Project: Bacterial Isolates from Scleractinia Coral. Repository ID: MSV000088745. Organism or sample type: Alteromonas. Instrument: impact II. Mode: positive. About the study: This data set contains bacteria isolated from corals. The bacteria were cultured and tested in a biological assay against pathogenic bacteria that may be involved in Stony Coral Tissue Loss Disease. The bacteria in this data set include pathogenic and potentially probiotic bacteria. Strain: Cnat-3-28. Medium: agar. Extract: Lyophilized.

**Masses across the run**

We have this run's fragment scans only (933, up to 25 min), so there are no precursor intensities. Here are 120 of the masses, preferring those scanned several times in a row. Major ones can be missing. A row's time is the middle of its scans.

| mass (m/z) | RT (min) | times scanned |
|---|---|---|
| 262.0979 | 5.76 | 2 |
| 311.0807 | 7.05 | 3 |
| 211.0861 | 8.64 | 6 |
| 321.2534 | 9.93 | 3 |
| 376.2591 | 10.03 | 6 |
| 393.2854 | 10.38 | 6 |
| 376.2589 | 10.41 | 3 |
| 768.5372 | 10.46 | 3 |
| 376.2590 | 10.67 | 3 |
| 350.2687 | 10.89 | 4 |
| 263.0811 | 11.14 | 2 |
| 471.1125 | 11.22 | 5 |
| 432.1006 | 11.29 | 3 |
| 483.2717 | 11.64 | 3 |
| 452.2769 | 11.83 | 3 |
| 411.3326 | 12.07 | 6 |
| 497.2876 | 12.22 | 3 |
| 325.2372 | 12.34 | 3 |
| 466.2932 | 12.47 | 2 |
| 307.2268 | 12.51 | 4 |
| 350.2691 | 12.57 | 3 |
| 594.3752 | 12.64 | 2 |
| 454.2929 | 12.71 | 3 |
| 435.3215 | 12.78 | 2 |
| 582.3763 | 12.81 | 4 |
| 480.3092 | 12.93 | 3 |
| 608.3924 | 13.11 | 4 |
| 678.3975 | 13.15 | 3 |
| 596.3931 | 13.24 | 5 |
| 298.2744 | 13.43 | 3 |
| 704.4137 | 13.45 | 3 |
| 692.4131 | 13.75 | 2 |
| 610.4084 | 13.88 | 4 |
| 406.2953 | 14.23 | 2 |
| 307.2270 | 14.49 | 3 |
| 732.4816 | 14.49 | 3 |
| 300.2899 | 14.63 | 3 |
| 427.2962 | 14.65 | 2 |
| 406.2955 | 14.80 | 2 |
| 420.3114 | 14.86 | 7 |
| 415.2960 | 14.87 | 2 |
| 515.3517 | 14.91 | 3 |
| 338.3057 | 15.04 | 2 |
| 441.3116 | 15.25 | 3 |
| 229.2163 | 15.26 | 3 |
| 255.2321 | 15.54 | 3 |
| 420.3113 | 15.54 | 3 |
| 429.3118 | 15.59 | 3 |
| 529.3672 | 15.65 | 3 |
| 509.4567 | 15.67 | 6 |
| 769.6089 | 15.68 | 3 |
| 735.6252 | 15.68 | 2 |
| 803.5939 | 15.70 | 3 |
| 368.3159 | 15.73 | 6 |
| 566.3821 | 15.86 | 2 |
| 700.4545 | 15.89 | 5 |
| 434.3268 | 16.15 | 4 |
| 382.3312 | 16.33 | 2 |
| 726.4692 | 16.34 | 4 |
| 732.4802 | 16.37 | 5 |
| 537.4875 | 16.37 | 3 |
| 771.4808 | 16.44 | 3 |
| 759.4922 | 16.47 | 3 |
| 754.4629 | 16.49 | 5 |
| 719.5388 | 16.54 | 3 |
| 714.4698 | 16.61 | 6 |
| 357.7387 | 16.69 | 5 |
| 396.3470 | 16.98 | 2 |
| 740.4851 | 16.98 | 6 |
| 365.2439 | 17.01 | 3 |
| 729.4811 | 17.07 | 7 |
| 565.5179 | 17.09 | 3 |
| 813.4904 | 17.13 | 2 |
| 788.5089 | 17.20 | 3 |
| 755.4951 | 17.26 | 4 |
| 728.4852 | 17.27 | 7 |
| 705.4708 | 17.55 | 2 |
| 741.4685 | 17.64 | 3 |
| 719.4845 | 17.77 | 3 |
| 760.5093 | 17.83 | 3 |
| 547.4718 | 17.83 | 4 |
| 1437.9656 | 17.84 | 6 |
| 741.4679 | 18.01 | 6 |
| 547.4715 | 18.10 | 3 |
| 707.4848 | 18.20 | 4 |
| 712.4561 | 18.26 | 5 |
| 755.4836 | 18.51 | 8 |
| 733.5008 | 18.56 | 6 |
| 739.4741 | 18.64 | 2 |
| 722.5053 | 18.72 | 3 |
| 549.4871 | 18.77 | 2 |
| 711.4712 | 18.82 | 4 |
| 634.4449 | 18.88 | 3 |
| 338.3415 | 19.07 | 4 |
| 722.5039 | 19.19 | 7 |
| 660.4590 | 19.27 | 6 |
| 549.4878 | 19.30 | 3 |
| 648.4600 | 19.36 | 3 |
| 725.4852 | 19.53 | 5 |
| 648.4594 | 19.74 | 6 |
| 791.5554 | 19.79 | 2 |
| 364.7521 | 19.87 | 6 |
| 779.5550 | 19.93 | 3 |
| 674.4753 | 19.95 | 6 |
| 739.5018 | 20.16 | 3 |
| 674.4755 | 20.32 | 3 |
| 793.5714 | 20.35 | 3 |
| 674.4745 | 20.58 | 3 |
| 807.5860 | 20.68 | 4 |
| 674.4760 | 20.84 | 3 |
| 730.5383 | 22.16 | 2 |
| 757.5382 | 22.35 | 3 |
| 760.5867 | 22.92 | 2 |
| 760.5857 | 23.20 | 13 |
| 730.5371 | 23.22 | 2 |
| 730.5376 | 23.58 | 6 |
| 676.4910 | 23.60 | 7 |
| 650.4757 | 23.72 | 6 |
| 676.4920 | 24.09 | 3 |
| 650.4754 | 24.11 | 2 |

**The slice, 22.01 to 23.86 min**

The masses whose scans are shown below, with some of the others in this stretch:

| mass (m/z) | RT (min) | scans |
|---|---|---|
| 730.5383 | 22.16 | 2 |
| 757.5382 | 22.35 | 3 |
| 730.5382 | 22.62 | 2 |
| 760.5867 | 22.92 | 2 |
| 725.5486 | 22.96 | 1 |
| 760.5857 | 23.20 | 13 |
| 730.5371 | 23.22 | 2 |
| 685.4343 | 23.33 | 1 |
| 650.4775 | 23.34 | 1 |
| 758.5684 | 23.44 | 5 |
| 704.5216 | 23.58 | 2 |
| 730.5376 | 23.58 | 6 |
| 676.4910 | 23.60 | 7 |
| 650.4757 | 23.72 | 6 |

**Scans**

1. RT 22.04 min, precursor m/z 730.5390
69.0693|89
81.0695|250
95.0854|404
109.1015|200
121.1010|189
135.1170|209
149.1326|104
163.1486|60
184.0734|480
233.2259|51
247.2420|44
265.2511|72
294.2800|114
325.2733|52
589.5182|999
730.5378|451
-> The ion is C40H77NO8P+.
Fragment ions:
69.0693 = C5H9+
81.0695 = C6H9+
95.0854 = C7H11+
109.1015 = C8H13+
149.1326 = C11H17+
163.1486 = C12H19+
184.0734 = C5H15NO4P+
233.2259 = C17H29+
247.2420 = C18H31+
265.2511 = C18H33O+
294.2800 = C19H36NO+
325.2733 = C20H37O3+
589.5182 = C38H69O4+
730.5378 = precursor

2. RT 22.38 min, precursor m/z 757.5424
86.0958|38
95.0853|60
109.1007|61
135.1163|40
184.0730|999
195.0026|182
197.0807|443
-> By mass alone: 109.1007 C8H13+, 95.0853 C7H11+. Formula: undetermined. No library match.

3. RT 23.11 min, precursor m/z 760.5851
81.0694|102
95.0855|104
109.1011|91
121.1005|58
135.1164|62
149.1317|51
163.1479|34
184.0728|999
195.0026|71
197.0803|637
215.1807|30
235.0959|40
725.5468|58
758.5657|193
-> phosphatidylcholine; PC 34:1; C42H82NO8P; [M+H]+.
Fragment ions:
81.0694 = C6H9+
95.0855 = C7H11+
109.1011 = C8H13+
149.1317 = C11H17+
184.0728 = C5H15NO4P+
197.0803 = C10H13O4+
235.0959 = C13H15O4+
725.5468 = C42H78O7P+

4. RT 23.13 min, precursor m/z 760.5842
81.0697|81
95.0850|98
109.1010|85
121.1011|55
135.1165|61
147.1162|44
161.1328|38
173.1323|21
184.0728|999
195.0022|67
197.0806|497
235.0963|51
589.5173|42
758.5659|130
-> Level 3: PC 34:1 | C42H82NO8P | [M+H]+.
Fragment ions:
81.0697 = C6H9+
95.0850 = C7H11+
109.1010 = C8H13+
147.1162 = C11H15+
184.0728 = C5H15NO4P+
197.0806 = C10H13O4+
235.0963 = C13H15O4+
589.5173 = C38H69O4+

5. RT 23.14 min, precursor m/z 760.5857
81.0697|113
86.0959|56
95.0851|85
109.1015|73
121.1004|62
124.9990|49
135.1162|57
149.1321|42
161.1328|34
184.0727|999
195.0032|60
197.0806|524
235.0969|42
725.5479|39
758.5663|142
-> Fragments are those of a phosphatidylcholine. Mass fits PC 34:1, C42H82NO8P, as [M+H]+. Sum composition; the individual chains are not resolved.
Fragment ions:
81.0697 = C6H9+
86.0959 = C5H12N+
95.0851 = C7H11+
109.1015 = C8H13+
124.9990 = C2H6O4P+
149.1321 = C11H17+
184.0727 = C5H15NO4P+
197.0806 = C10H13O4+
235.0969 = C13H15O4+

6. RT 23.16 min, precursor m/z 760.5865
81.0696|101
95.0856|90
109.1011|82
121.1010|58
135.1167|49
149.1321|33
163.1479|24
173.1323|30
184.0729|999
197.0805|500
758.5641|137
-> [M+H]+ of PC 34:1, C42H82NO8P (rule-based lipid annotation). Only the total of carbons and double bonds is known.
Fragment ions:
81.0696 = C6H9+
95.0856 = C7H11+
109.1011 = C8H13+
184.0729 = C5H15NO4P+
197.0805 = C10H13O4+

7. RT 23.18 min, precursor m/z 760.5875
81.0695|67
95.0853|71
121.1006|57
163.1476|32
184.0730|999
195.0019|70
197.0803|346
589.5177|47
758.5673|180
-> [M+H]+ of PC 34:1, C42H82NO8P (rule-based lipid annotation).
Fragment ions:
81.0695 = C6H9+
95.0853 = C7H11+
184.0730 = C5H15NO4P+
197.0803 = C10H13O4+
589.5177 = C38H69O4+

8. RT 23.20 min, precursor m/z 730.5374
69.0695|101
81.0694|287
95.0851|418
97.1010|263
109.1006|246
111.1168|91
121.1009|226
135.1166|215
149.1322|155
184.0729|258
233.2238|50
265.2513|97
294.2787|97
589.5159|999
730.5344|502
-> The ion is C40H77NO8P+. Class: Glycerophospholipids.
Fragment ions:
69.0695 = C5H9+
81.0694 = C6H9+
95.0851 = C7H11+
97.1010 = C7H13+
109.1006 = C8H13+
111.1168 = C8H15+
149.1322 = C11H17+
184.0729 = C5H15NO4P+
265.2513 = C18H33O+
294.2787 = C19H36NO+
589.5159 = C38H69O4+
730.5344 = precursor

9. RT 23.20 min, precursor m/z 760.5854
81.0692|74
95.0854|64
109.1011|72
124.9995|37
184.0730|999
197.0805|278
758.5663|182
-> PC 34:1, C42H82NO8P, [M+H]+; phosphatidylcholine by its class-specific fragments.
Fragment ions:
81.0692 = C6H9+
95.0854 = C7H11+
109.1011 = C8H13+
184.0730 = C5H15NO4P+
197.0805 = C10H13O4+

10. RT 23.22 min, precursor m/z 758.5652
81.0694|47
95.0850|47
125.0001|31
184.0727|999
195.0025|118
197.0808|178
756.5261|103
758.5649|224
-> phosphatidylcholine; PC 34:2; C42H80NO8P; [M+H]+.
Fragment ions:
81.0694 = C6H9+
95.0850 = C7H11+
184.0727 = C5H15NO4P+
197.0808 = C10H13O4+
758.5649 = precursor

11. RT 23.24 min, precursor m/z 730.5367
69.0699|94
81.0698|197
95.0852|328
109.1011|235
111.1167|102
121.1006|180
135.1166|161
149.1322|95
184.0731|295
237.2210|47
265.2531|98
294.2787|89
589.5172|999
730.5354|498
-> The ion is C40H77NO8P+. Class: Glycerophospholipids.
Fragment ions:
69.0699 = C5H9+
81.0698 = C6H9+
95.0852 = C7H11+
109.1011 = C8H13+
111.1167 = C8H15+
149.1322 = C11H17+
184.0731 = C5H15NO4P+
237.2210 = C16H29O+
265.2531 = C18H33O+
294.2787 = C19H36NO+
589.5172 = C38H69O4+
730.5354 = precursor

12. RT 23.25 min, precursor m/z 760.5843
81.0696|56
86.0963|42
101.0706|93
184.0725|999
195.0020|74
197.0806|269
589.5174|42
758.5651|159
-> Lipid: PC 34:1 (C42H82NO8P, [M+H]+).
Fragment ions:
81.0696 = C6H9+
86.0963 = C5H12N+
184.0725 = C5H15NO4P+
197.0806 = C10H13O4+
589.5174 = C38H69O4+

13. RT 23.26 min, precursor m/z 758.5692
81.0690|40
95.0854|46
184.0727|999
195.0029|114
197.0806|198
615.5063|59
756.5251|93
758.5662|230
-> Level 3: PC 34:2 | C42H80NO8P | [M+H]+.
Fragment ions:
81.0690 = C6H9+
95.0854 = C7H11+
184.0727 = C5H15NO4P+
197.0806 = C10H13O4+
758.5662 = precursor

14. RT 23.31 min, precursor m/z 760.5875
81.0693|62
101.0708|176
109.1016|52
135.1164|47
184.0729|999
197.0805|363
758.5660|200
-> Lipid: PC 34:1 (C42H82NO8P, [M+H]+).
Fragment ions:
81.0693 = C6H9+
109.1016 = C8H13+
184.0729 = C5H15NO4P+
197.0805 = C10H13O4+

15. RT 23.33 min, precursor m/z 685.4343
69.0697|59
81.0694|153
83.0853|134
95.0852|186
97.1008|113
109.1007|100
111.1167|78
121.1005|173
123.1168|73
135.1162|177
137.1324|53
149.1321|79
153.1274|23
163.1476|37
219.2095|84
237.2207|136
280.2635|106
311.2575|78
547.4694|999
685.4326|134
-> Ion formula probably C42H63NaO4P+. Another ion of the same compound would help confirm this.

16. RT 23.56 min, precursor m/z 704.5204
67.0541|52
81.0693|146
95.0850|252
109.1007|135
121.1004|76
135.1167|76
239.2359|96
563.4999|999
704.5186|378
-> [M+H]+ of PE 33:1, C38H74NO8P (rule-based lipid annotation).
Fragment ions:
67.0541 = C5H7+
81.0693 = C6H9+
95.0850 = C7H11+
109.1007 = C8H13+
239.2359 = C16H31O+
563.4999 = C36H67O4+
704.5186 = precursor

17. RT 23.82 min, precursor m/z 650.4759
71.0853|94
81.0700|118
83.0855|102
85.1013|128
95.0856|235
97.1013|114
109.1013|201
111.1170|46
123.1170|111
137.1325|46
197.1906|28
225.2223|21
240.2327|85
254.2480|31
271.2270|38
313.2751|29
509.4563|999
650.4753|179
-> Lipid: PE 29:0 (C34H68NO8P, [M+H]+).
Fragment ions:
71.0853 = C5H11+
81.0700 = C6H9+
83.0855 = C6H11+
85.1013 = C6H13+
95.0856 = C7H11+
97.1013 = C7H13+
109.1013 = C8H13+
111.1170 = C8H15+
123.1170 = C9H15+
137.1325 = C10H17+
240.2327 = C15H30NO+
509.4563 = C32H61O4+
650.4753 = precursor

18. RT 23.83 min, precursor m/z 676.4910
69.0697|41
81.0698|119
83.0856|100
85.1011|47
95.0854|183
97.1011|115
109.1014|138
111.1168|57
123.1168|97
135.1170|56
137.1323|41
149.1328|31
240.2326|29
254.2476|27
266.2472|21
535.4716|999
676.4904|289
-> Lipid: PE 31:1 (C36H70NO8P, [M+H]+).
Fragment ions:
69.0697 = C5H9+
81.0698 = C6H9+
83.0856 = C6H11+
85.1011 = C6H13+
95.0854 = C7H11+
97.1011 = C7H13+
109.1014 = C8H13+
111.1168 = C8H15+
123.1168 = C9H15+
137.1323 = C10H17+
535.4716 = C34H63O4+
676.4904 = precursor

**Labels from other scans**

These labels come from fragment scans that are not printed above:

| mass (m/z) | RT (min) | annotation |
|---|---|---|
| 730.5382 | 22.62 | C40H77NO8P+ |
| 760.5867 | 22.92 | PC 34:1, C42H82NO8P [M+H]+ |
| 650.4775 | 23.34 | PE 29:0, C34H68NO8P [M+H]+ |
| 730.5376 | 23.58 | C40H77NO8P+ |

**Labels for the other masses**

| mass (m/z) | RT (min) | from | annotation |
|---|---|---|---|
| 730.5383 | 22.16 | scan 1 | C40H77NO8P+ |
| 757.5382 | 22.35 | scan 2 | not assigned |
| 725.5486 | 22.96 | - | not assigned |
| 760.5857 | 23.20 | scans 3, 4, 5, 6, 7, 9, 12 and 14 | PC 34:1, C42H82NO8P [M+H]+ |
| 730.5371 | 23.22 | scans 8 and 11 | C40H77NO8P+ |
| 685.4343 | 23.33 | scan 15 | tentatively C42H63NaO4P+ |
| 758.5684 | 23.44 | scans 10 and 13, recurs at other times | PC 34:2, C42H80NO8P [M+H]+ (perhaps background, or a peak's tail) |
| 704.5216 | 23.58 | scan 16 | PE 33:1, C38H74NO8P [M+H]+ |
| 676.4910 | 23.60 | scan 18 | PE 31:1, C36H70NO8P [M+H]+ |
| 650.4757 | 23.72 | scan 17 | PE 29:0, C34H68NO8P [M+H]+ |